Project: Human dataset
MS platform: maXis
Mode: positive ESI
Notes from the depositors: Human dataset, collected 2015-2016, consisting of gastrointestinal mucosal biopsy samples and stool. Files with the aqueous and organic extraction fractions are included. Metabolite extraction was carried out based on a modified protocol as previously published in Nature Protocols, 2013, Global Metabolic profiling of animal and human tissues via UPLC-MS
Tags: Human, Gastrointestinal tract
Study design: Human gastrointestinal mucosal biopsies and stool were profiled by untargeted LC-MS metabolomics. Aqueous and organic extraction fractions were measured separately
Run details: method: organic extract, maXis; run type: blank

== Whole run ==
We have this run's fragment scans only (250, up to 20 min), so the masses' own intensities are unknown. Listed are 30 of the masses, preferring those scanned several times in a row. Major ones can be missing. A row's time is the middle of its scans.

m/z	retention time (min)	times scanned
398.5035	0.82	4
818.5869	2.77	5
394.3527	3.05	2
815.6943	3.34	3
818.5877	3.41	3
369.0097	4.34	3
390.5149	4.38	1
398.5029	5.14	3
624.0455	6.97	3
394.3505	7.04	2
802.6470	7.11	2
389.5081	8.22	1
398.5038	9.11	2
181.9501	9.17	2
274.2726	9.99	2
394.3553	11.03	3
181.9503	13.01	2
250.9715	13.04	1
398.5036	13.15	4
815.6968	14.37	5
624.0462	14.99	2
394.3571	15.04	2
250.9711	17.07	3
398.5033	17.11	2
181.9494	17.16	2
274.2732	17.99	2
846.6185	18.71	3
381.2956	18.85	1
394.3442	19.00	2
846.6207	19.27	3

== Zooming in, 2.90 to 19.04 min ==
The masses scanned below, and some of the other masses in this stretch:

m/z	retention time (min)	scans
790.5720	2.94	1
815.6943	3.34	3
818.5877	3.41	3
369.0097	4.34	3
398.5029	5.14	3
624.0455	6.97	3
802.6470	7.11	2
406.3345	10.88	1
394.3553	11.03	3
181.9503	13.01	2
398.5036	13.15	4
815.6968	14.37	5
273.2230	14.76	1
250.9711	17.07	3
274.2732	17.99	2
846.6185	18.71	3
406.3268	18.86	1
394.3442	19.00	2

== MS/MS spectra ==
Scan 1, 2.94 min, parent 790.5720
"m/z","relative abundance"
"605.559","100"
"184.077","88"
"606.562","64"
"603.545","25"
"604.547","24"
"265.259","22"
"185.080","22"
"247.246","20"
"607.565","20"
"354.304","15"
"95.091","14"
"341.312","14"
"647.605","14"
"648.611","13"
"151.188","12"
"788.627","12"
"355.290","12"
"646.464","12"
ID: No confident formula. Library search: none.

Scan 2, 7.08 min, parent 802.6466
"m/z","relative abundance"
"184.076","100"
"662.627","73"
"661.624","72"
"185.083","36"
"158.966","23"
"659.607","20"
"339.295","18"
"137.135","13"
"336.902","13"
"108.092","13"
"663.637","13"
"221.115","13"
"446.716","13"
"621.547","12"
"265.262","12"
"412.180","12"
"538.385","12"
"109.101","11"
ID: Neutral losses: C2H8NO4P to 661.624. No confident formula. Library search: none.

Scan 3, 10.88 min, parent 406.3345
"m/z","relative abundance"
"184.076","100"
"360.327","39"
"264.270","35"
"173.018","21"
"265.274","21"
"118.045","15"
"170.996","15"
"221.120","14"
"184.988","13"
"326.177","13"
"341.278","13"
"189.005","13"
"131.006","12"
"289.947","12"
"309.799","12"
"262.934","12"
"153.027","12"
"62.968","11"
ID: Neutral losses: CH2O2 to 360.327. No confident formula. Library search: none.

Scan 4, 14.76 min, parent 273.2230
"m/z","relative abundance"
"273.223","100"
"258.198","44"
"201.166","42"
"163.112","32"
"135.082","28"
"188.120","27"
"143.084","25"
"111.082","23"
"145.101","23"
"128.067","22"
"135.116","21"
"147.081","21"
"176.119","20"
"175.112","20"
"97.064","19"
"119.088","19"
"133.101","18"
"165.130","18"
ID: Tentative composition C19H29O+. This scan alone may not settle the call.
Fragment ions:
- 273.223: C19H29O+ precursor
- 175.112: C12H15O+ loss of C7H14
- 163.112: C11H15O+
- 147.081: C10H11O+
- 145.101: C11H13+
- 143.084: C11H11+
- 135.116: C10H15+
- 133.101: C10H13+
- 97.064: C6H9O+

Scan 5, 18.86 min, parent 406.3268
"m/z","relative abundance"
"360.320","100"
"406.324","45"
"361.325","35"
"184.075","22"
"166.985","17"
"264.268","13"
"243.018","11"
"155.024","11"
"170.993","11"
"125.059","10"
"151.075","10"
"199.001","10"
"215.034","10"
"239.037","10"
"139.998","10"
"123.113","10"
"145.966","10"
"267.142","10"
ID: Tentative composition C25H44NO3+. This scan alone may not settle the call.

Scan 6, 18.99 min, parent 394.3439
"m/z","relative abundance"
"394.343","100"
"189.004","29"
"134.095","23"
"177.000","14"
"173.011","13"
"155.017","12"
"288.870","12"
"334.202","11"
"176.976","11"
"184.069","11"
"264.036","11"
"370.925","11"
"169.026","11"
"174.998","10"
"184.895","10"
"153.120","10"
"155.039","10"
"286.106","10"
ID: Tentative composition C28H44N+. This scan alone may not settle the call. Much of the strong signal is not assigned to this ion.

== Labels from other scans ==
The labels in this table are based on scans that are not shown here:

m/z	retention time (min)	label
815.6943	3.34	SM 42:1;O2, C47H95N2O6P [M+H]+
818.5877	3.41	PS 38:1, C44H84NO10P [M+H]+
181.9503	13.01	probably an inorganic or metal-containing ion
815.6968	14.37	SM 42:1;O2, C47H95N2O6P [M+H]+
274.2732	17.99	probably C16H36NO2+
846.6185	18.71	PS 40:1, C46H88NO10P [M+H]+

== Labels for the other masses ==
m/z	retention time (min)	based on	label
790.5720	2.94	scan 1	not assigned
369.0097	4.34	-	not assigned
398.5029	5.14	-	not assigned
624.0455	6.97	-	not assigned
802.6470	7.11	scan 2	not assigned
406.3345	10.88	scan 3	not assigned
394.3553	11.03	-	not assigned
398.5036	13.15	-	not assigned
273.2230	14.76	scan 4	tentatively C19H29O+
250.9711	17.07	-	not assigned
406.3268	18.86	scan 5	tentatively C25H44NO3+
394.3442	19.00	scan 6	tentatively C28H44N+ (the spectrum may be mixed)